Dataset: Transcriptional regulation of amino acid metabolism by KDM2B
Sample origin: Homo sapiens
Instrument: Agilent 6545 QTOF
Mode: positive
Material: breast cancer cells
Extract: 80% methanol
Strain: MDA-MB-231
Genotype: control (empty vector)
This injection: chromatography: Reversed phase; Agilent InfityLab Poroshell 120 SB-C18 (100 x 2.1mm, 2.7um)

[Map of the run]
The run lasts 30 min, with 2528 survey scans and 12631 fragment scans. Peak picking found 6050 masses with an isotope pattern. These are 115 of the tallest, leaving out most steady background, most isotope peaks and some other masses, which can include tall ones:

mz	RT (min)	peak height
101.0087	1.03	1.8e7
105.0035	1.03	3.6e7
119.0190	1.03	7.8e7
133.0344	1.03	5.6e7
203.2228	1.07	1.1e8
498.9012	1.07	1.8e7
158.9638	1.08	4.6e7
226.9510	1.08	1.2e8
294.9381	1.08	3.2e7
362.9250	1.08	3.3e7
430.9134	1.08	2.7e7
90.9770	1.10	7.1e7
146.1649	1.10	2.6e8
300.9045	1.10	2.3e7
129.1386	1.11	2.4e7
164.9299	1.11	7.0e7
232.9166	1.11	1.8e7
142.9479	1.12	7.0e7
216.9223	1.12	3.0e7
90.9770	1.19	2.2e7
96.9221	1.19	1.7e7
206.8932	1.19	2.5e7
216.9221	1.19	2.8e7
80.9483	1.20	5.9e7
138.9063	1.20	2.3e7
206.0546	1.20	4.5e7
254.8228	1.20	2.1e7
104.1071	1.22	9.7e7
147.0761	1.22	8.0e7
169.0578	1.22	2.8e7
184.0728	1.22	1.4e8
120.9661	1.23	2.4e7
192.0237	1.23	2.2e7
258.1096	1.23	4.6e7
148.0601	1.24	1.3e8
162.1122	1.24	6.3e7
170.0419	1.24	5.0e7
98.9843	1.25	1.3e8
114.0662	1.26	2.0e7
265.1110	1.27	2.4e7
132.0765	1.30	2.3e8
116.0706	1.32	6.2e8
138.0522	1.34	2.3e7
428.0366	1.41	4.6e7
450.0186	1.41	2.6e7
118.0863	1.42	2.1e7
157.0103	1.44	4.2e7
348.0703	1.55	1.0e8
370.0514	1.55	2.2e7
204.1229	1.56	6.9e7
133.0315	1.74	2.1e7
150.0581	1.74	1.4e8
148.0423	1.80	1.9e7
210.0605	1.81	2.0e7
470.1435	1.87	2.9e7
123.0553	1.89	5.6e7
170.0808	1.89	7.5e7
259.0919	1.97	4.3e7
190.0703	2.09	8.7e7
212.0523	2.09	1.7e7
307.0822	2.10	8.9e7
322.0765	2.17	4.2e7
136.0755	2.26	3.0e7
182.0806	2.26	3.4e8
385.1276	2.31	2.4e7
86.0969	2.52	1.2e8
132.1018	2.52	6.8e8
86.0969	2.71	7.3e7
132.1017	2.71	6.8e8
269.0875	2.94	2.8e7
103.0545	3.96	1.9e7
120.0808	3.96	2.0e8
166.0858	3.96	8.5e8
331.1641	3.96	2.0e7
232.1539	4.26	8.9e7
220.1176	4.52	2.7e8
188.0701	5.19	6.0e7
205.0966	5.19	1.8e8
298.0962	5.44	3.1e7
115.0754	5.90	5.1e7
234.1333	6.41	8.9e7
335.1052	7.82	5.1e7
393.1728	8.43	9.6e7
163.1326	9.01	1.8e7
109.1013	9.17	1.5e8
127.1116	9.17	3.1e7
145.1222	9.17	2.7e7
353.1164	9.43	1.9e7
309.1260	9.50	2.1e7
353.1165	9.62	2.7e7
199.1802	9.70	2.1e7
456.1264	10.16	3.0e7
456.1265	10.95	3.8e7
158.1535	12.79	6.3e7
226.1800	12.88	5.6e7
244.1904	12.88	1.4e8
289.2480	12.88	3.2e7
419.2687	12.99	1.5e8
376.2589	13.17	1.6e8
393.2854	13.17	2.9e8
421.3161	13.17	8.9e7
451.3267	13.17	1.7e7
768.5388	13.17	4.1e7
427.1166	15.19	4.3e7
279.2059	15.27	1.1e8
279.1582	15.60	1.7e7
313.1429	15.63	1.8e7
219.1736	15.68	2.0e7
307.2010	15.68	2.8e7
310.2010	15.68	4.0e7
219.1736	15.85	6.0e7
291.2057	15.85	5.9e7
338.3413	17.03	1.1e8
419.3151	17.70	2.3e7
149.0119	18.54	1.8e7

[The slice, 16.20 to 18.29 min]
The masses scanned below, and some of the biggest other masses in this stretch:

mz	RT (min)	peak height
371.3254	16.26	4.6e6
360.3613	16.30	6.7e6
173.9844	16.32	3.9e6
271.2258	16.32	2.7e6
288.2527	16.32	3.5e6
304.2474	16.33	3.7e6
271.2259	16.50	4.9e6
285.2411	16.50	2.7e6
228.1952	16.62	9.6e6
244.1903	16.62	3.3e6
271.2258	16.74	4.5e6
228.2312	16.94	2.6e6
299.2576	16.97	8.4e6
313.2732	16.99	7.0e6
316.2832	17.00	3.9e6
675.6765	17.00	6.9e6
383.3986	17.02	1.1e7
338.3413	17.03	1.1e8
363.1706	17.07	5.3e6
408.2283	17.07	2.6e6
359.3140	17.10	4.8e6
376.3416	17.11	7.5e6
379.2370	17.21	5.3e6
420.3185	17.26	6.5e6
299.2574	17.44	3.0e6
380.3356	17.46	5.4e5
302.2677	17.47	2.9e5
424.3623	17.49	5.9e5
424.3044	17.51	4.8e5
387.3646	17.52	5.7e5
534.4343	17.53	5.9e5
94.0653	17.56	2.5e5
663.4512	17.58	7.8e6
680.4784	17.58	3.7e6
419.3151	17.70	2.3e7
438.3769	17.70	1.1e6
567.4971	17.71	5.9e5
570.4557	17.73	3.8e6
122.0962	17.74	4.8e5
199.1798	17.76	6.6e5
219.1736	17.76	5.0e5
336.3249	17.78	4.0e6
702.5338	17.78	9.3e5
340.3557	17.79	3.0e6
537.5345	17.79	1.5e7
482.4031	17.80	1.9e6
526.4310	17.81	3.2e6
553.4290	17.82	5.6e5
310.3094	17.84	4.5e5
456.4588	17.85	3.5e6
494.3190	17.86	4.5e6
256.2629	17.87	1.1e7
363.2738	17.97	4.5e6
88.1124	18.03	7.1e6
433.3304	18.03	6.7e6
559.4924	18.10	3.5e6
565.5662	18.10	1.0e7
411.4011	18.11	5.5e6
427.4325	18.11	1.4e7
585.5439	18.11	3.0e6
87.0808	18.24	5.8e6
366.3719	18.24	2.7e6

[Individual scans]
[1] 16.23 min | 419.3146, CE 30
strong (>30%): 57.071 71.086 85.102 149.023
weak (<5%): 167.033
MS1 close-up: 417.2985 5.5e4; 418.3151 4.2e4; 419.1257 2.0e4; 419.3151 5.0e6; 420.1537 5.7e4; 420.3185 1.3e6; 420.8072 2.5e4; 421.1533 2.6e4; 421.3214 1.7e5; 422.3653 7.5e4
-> Low-mass fragments fit 85.102 C6H13+, 71.086 C5H11+. No formula scored well. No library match.

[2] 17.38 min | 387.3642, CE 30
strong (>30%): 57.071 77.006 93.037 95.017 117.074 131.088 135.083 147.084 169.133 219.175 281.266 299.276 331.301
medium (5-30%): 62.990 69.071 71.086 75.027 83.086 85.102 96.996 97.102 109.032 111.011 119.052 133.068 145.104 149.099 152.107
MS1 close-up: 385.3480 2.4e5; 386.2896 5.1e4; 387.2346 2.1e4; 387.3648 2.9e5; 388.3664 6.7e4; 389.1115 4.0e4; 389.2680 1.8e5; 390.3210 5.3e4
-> Ion formula probably C23H48NO3+. What was isolated is the M+1 isotope of that ion.

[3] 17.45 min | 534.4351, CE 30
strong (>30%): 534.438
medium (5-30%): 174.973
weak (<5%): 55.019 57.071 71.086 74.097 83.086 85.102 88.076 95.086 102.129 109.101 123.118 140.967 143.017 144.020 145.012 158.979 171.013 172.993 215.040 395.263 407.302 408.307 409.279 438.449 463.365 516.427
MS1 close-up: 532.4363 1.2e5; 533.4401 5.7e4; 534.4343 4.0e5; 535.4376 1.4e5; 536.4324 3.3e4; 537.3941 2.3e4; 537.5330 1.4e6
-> Precursor loses H2O to 516.427. Low-mass fragments fit 109.101 C8H13+, 95.086 C7H11+, 88.076 C4H10NO+, 85.102 C6H13+, 83.086 C6H11+, 74.097 C4H12N+, 71.086 C5H11+. No formula scored well. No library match.

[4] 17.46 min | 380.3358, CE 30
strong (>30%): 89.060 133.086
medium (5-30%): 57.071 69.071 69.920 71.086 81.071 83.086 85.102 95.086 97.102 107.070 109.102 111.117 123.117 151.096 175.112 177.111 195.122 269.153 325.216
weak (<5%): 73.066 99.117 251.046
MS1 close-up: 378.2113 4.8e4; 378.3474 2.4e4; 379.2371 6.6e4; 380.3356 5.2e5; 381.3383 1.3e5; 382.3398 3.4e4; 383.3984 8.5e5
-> Likely 3,6,9,12-Tetraoxatetracosan-1-ol, CCCCCCCCCCCCOCCOCCOCCOCCO or a close isomer (C20H42O5, [M+NH4]+).
Peak assignments:
  m/z 57.071 C4H9+
  m/z 69.071 C5H9+
  m/z 71.086 C5H11+
  m/z 81.071 C6H9+
  m/z 83.086 C6H11+
  m/z 85.102 C6H13+
  m/z 95.086 C7H11+
  m/z 97.102 C7H13+
  m/z 99.117 C7H15+
  m/z 107.070 C4H11O3+
  m/z 109.102 C8H13+
  m/z 111.117 C8H15+
  m/z 123.117 C9H15+
  m/z 151.096 C6H15O4+

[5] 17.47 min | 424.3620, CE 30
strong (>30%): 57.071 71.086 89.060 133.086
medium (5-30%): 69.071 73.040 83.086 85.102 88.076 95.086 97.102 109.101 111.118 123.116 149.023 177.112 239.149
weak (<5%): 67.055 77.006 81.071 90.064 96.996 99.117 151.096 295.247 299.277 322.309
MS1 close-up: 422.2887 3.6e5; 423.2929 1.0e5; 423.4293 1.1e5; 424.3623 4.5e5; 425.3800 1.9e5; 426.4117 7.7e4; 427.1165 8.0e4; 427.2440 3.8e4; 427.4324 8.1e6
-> Likely Laureth-5, CCCCCCCCCCCCOCCOCCOCCOCCOCCO or a close isomer (C22H46O6, [M+NH4]+). Likely class: Organooxygen compounds.
Ranked candidates for C22H46O6 [M+NH4]+:
  Laureth-5, CCCCCCCCCCCCOCCOCCOCCOCCOCCO (0.37)
  CCCCCCCCC(C)CCOCCOCCOCCOCCOCCO (0.05)
  none of these (0.58)
Peak assignments:
  m/z 57.071 C4H9+
  m/z 69.071 C5H9+
  m/z 71.086 C5H11+
  m/z 83.086 C6H11+
  m/z 85.102 C6H13+
  m/z 95.086 C7H11+
  m/z 97.102 C7H13+
  m/z 99.117 C7H15+
  m/z 109.101 C8H13+
  m/z 111.118 C8H15+
  m/z 123.116 C9H15+
  m/z 151.096 C6H15O4+
  m/z 239.149 C10H23O6+

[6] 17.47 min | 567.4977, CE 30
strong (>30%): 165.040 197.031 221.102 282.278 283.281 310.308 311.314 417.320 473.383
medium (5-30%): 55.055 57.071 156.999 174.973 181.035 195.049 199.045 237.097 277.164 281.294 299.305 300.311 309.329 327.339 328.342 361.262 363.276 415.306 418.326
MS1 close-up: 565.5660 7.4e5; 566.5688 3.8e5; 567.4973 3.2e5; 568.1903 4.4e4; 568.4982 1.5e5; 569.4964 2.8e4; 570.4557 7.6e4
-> No formula scored well. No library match.

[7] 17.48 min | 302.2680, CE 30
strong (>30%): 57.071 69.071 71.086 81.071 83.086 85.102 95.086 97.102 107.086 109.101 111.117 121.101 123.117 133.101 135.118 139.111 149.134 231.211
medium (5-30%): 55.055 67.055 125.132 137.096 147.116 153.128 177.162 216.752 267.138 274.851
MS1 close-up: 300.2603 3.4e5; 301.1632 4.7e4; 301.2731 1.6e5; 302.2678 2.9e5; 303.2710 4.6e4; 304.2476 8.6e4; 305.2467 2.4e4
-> Ion C17H36NO3+, likely [M+NH4]+ of C17H32O3; structure open.
Peak assignments:
  m/z 55.055 C4H7+
  m/z 57.071 C4H9+
  m/z 67.055 C5H7+
  m/z 69.071 C5H9+
  m/z 71.086 C5H11+
  m/z 81.071 C6H9+
  m/z 83.086 C6H11+
  m/z 85.102 C6H13+
  m/z 95.086 C7H11+
  m/z 97.102 C7H13+
  m/z 107.086 C8H11+
  m/z 109.101 C8H13+
  m/z 111.117 C8H15+
  m/z 121.101 C9H13+
  m/z 123.117 C9H15+
  m/z 125.132 C9H17+
  m/z 133.101 C10H13+
  m/z 135.118 C10H15+
  m/z 137.096 C9H13O+
  m/z 139.111 C9H15O+
  m/z 149.134 C11H17+
  m/z 153.128 C10H17O+
  m/z 231.211 C17H27+

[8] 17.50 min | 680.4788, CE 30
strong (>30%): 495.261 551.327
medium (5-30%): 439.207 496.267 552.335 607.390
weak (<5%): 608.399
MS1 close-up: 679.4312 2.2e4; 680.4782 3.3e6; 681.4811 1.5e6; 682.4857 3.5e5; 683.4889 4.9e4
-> Ion formula probably C42H67NO4P+. This scan alone may not settle the call.

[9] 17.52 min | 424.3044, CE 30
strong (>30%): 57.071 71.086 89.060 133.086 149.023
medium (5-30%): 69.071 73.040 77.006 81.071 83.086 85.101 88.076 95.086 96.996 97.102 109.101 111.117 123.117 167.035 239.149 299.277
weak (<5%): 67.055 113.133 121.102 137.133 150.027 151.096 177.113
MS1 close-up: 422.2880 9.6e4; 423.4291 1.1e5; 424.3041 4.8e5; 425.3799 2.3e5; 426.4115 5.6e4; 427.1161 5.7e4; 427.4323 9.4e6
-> Ion formula probably C24H42NO5+. The call may need more than this one scan.
Ranked candidates for C24H38O5 [M+NH4]+:
  3-alpha-7-beta-12-keto, CC(CCC(=O)O)C1CCC2C3C(O)CC4CC(O)CCC4(C)C3CC(=O)C12C (0.11)
  none of these (0.89)
Peak assignments:
  m/z 57.071 C4H9+
  m/z 69.071 C5H9+
  m/z 71.086 C5H11+
  m/z 81.071 C6H9+
  m/z 83.086 C6H11+
  m/z 85.101 C6H13+
  m/z 95.086 C7H11+
  m/z 97.102 C7H13+
  m/z 109.101 C8H13+
  m/z 111.117 C8H15+
  m/z 121.102 C9H13+
  m/z 123.117 C9H15+
  m/z 137.133 C10H17+
  m/z 149.023 C8H5O3+
  m/z 151.096 C6H15O4+
  m/z 167.035 C8H7O4+

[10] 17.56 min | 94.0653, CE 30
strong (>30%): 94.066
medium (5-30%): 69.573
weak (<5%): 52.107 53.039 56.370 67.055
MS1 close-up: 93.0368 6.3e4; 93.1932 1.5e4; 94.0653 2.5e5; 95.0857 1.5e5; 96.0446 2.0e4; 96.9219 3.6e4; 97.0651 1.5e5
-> The ion is C6H8N+.

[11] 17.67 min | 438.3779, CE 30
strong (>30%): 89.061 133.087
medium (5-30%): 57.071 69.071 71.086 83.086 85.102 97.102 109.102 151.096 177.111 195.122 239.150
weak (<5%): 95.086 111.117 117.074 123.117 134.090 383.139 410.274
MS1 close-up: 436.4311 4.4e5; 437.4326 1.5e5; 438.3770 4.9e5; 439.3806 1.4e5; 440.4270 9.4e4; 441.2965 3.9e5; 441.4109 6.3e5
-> Ion C23H52NO6+, likely [M+NH4]+ of C23H48O6; structure open. Likely class: Organooxygen compounds.
Ranked candidates for C23H48O6 [M+NH4]+:
  2-[2-[2-[2-(2-tridecoxyethoxy)ethoxy]ethoxy]ethoxy]ethanol, CCCCCCCCCCCCCOCCOCCOCCOCCOCCO (0.22)
  CCCCCCCCCCCC(C)OCCOCCOCCOCCOCCO (in silico) (0.05)
  none of these (0.73)
Peak assignments:
  m/z 57.071 C4H9+
  m/z 69.071 C5H9+
  m/z 71.086 C5H11+
  m/z 83.086 C6H11+
  m/z 85.102 C6H13+
  m/z 95.086 C7H11+
  m/z 97.102 C7H13+
  m/z 109.102 C8H13+
  m/z 123.117 C9H15+
  m/z 151.096 C6H15O4+
  m/z 195.122 C8H19O5+
  m/z 239.150 C10H23O6+

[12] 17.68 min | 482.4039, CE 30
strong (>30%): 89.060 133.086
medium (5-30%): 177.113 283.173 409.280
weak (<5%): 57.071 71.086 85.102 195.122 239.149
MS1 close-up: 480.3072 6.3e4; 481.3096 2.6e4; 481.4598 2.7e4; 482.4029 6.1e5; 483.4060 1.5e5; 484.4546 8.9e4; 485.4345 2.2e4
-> Ion C25H56NO7+, likely [M+NH4]+ of C25H52O7; structure open.

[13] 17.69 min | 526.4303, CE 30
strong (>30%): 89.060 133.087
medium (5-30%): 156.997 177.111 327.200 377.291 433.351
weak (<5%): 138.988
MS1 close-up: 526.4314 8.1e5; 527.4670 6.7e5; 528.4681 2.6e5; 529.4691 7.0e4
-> Ion C27H60NO8+, likely [M+NH4]+ of C27H56O8; structure open.
Ranked candidates for C27H56O8 [M+NH4]+:
  CCCCCCCCCCCCCOCCOCCOCCOCCOCCOCCOCCO (0.19)
  CCCCCCCCCCCC(C)OCCOCCOCCOCCOCCOCCOCCO (in silico) (0.10)
  none of these (0.71)

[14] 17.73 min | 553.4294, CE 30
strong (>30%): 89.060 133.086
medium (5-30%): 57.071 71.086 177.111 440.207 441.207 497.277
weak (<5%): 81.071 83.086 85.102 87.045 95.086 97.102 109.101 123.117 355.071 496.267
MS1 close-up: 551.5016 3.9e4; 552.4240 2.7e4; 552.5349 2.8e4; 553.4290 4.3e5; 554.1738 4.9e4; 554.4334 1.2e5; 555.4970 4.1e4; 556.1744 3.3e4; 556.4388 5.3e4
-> Ion C29H61O9+, likely [M+H]+ of C29H60O9; structure open. Likely class: Organooxygen compounds.
Ranked candidates for C29H60O9 [M+H]+:
  CCCCCCCCCCCCCOCCOCCOCCOCCOCCOCCOCCOCCO (0.27)
  CCCCCCC(C)CCCCCOCCOCCOCCOCCOCCOCCOCCOCCO (in silico) (0.03)
  none of these (0.70)
Peak assignments:
  m/z 57.071 C4H9+
  m/z 71.086 C5H11+
  m/z 87.045 C4H7O2+
  m/z 89.060 C4H9O2+
  m/z 133.086 C6H13O3+

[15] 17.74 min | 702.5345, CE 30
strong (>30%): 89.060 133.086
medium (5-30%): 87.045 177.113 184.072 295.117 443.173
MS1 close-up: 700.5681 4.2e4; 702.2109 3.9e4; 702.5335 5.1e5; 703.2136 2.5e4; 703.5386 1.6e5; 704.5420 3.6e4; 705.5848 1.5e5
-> Ion C35H76NO12+, likely [M+NH4]+ of C35H72O12; structure open. Likely class: Organooxygen compounds.
Peak assignments:
  m/z 87.045 C4H7O2+
  m/z 89.060 C4H9O2+
  m/z 133.086 C6H13O3+
  m/z 177.113 C8H17O4+

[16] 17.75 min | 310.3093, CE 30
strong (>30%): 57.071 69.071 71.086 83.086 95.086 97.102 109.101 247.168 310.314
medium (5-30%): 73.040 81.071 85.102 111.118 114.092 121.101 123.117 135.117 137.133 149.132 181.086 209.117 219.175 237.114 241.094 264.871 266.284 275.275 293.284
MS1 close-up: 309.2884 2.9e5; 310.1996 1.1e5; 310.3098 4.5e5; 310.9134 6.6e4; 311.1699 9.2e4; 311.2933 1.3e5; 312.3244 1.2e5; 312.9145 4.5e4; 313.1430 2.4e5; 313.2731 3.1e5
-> Precursor loses NH3 to 293.284, H2O + NH3 to 275.275. Low-mass fragments fit 137.133 C10H17+, 123.117 C9H15+, 114.092 C6H12NO+, 111.118 C8H15+, 109.101 C8H13+, 97.102 C7H13+, 95.086 C7H11+, 85.102 C6H13+, 83.086 C6H11+, 73.040 C2H5N2O+, 71.086 C5H11+, 69.071 C5H9+. No formula scored well. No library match.

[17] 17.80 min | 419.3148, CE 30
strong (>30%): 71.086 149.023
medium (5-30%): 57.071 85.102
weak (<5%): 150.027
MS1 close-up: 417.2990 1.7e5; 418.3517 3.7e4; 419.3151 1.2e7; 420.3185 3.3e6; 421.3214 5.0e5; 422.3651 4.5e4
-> Formula candidates: C26H43O4+ 0.90. If right, neutral C26H42O4, [M+H]+. Assuming C26H43O4+: assigned ions: 149.023 C8H5O3+, 85.102 C6H13+, 71.086 C5H11+, 57.071 C4H9+. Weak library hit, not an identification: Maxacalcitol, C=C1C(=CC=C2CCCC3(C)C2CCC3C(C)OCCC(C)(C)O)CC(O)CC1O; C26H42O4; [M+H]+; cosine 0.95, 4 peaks.

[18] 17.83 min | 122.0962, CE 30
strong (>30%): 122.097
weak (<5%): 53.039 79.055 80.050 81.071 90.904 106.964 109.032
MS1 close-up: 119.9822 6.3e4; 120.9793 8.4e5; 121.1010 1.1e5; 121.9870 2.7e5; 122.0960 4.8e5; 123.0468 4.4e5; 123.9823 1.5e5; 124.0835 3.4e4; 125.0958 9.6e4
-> The ion is C8H12N+.

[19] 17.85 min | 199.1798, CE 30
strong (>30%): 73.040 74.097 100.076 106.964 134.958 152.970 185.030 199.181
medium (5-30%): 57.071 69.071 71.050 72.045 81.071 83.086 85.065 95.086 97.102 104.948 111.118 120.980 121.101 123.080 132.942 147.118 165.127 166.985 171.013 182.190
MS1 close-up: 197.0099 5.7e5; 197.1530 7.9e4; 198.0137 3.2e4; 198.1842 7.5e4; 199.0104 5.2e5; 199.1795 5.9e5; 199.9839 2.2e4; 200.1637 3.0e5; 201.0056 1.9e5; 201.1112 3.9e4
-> Ion C11H23N2O+, likely [M+H]+ of C11H22N2O; structure open. This scan alone may not settle the call.
Peak assignments:
  m/z 57.071 C4H9+
  m/z 69.071 C5H9+
  m/z 71.050 C4H7O+
  m/z 72.045 C3H6NO+
  m/z 73.040 C2H5N2O+
  m/z 74.097 C4H12N+
  m/z 81.071 C6H9+
  m/z 83.086 C6H11+
  m/z 85.065 C5H9O+
  m/z 95.086 C7H11+
  m/z 97.102 C7H13+
  m/z 100.076 C5H10NO+ (C6H13N lost)
  m/z 111.118 C8H15+ (C3H8N2O lost)
  m/z 121.101 C9H13+
  m/z 199.181 C11H23N2O+ precursor

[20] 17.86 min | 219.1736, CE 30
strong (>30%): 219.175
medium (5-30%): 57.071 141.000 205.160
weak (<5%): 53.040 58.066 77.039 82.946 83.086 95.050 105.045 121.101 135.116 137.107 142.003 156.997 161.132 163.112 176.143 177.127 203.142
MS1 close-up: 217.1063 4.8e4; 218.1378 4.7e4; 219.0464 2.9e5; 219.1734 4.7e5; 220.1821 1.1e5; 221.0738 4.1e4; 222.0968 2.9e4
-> Ion formula probably C15H23O+.

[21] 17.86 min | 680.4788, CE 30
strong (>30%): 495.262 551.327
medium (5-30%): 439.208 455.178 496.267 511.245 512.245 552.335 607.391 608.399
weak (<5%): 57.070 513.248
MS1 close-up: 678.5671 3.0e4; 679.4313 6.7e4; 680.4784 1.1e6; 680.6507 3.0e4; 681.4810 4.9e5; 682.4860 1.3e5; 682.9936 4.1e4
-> Ion formula probably C42H67NO4P+. This scan alone may not settle the call.

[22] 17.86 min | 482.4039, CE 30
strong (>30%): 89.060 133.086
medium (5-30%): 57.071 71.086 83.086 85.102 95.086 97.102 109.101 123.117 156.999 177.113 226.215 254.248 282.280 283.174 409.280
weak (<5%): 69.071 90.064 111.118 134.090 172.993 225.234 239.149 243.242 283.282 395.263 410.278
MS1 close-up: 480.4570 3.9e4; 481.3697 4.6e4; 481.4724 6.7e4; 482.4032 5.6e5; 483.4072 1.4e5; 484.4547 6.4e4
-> Ion formula probably C25H56NO7+.
Ranked candidates for C25H52O7 [M+NH4]+:
  CCCCCCCCCCCCCOCCOCCOCCOCCOCCOCCO (0.16)
  CCCCCCCCCCCC(C)OCCOCCOCCOCCOCCOCCO (in silico) (0.05)
  none of these (0.79)
Peak assignments:
  m/z 57.071 C4H9+
  m/z 69.071 C5H9+
  m/z 71.086 C5H11+
  m/z 83.086 C6H11+
  m/z 85.102 C6H13+
  m/z 95.086 C7H11+
  m/z 97.102 C7H13+
  m/z 109.101 C8H13+
  m/z 123.117 C9H15+
  m/z 254.248 C16H32NO+

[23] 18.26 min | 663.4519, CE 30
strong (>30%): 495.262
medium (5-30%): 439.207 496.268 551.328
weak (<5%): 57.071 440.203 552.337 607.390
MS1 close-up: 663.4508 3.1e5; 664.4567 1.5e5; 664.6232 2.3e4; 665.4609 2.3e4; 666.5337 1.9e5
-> [M+H]+ of C42H63O4P, probably Tris(2,4-di-tert-butylphenyl)phosphate, CC(C)(C)c1ccc(OP(=O)(Oc2ccc(C(C)(C)C)cc2C(C)(C)C)Oc2ccc(C(C)(C)C)cc2C(C)(C)C)c(C(C)(C)C)c1.

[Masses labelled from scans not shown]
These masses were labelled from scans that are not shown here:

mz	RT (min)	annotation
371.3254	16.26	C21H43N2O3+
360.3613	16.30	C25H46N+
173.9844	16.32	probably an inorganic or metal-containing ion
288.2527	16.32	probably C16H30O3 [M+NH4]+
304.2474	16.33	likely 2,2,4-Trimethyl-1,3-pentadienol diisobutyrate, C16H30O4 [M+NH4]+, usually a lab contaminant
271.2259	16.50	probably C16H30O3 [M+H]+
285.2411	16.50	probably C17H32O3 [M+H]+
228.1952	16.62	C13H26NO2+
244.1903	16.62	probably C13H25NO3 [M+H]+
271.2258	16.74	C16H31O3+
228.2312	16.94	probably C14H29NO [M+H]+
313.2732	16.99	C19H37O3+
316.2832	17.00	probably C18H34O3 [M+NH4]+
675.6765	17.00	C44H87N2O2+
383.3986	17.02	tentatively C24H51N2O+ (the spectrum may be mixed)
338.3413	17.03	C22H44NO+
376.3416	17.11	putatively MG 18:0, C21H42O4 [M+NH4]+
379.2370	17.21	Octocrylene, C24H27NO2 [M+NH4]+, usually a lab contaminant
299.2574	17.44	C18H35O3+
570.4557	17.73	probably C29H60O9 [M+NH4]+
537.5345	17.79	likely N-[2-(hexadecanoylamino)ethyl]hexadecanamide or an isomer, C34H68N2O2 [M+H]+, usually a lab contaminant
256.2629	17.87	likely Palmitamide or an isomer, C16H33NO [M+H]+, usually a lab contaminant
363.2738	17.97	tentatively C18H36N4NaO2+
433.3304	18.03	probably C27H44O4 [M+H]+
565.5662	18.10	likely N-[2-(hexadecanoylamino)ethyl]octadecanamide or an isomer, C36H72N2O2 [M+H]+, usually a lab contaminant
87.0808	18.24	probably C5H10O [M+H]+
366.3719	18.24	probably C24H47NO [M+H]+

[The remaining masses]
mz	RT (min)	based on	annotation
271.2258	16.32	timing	probably [M+H]+ of the molecule that gives 288.2527 (C16H30O3)
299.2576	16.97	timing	probably [M+H]+ of the molecule that gives 316.2832 (C18H34O3)
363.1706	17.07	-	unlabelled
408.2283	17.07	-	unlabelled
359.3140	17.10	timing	probably [M+H]+ of the molecule that gives 376.3416 (putatively MG 18:0)
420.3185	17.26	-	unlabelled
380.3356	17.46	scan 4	likely 3,6,9,12-Tetraoxatetracosan-1-ol or an isomer, C20H42O5 [M+NH4]+, usually a lab contaminant
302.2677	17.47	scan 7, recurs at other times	probably C17H32O3 [M+NH4]+ (perhaps background, or a peak's tail)
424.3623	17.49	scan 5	likely Laureth-5 or an isomer, C22H46O6 [M+NH4]+, usually a lab contaminant
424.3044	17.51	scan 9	tentatively C24H42NO5+
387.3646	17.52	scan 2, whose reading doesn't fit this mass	unlabelled
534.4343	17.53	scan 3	unlabelled
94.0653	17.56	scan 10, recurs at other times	probably C6H8N+ (perhaps background, or a peak's tail)
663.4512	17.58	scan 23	likely Tris(2,4-di-tert-butylphenyl)phosphate, C42H63O4P [M+H]+, usually a lab contaminant
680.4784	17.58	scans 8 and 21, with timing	probably [M+NH4]+ of the molecule that gives 663.4512 (likely Tris(2,4-di-tert-butylphenyl)phosphate), usually a lab contaminant
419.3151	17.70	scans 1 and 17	unlabelled
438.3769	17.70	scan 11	probably C23H48O6 [M+NH4]+
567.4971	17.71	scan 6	unlabelled
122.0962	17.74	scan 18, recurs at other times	probably C8H12N+ (perhaps background, or a peak's tail)
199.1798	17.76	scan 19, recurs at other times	probably C11H22N2O [M+H]+ (perhaps background, or a peak's tail)
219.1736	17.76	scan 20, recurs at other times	tentatively C15H23O+ (perhaps background, or a peak's tail)
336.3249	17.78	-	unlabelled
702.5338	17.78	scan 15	probably C35H72O12 [M+NH4]+
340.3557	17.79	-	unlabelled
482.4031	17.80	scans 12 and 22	probably C25H52O7 [M+NH4]+
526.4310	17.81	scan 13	probably C27H56O8 [M+NH4]+
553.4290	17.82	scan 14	probably C29H60O9 [M+H]+
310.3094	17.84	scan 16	unlabelled
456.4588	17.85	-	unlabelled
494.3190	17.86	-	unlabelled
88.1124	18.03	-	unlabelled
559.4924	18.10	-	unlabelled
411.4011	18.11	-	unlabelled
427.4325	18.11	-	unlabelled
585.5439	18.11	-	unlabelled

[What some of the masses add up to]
- At 16.32 min, 2 masses probably come from one molecule, C16H30O3: 288.2527 [M+NH4]+ and 271.2258 [M+H]+.
- At 17.00 min, 2 masses probably come from one molecule, C18H34O3: 316.2832 [M+NH4]+ and 299.2576 [M+H]+.
- At 17.11 min, 2 masses probably come from one molecule, putatively MG 18:0 (C21H42O4): 376.3416 [M+NH4]+ and 359.3140 [M+H]+.
- At 17.58 min, 2 masses probably come from one molecule, likely Tris(2,4-di-tert-butylphenyl)phosphate (C42H63O4P), usually a lab contaminant: 663.4512 [M+H]+ and 680.4784 [M+NH4]+.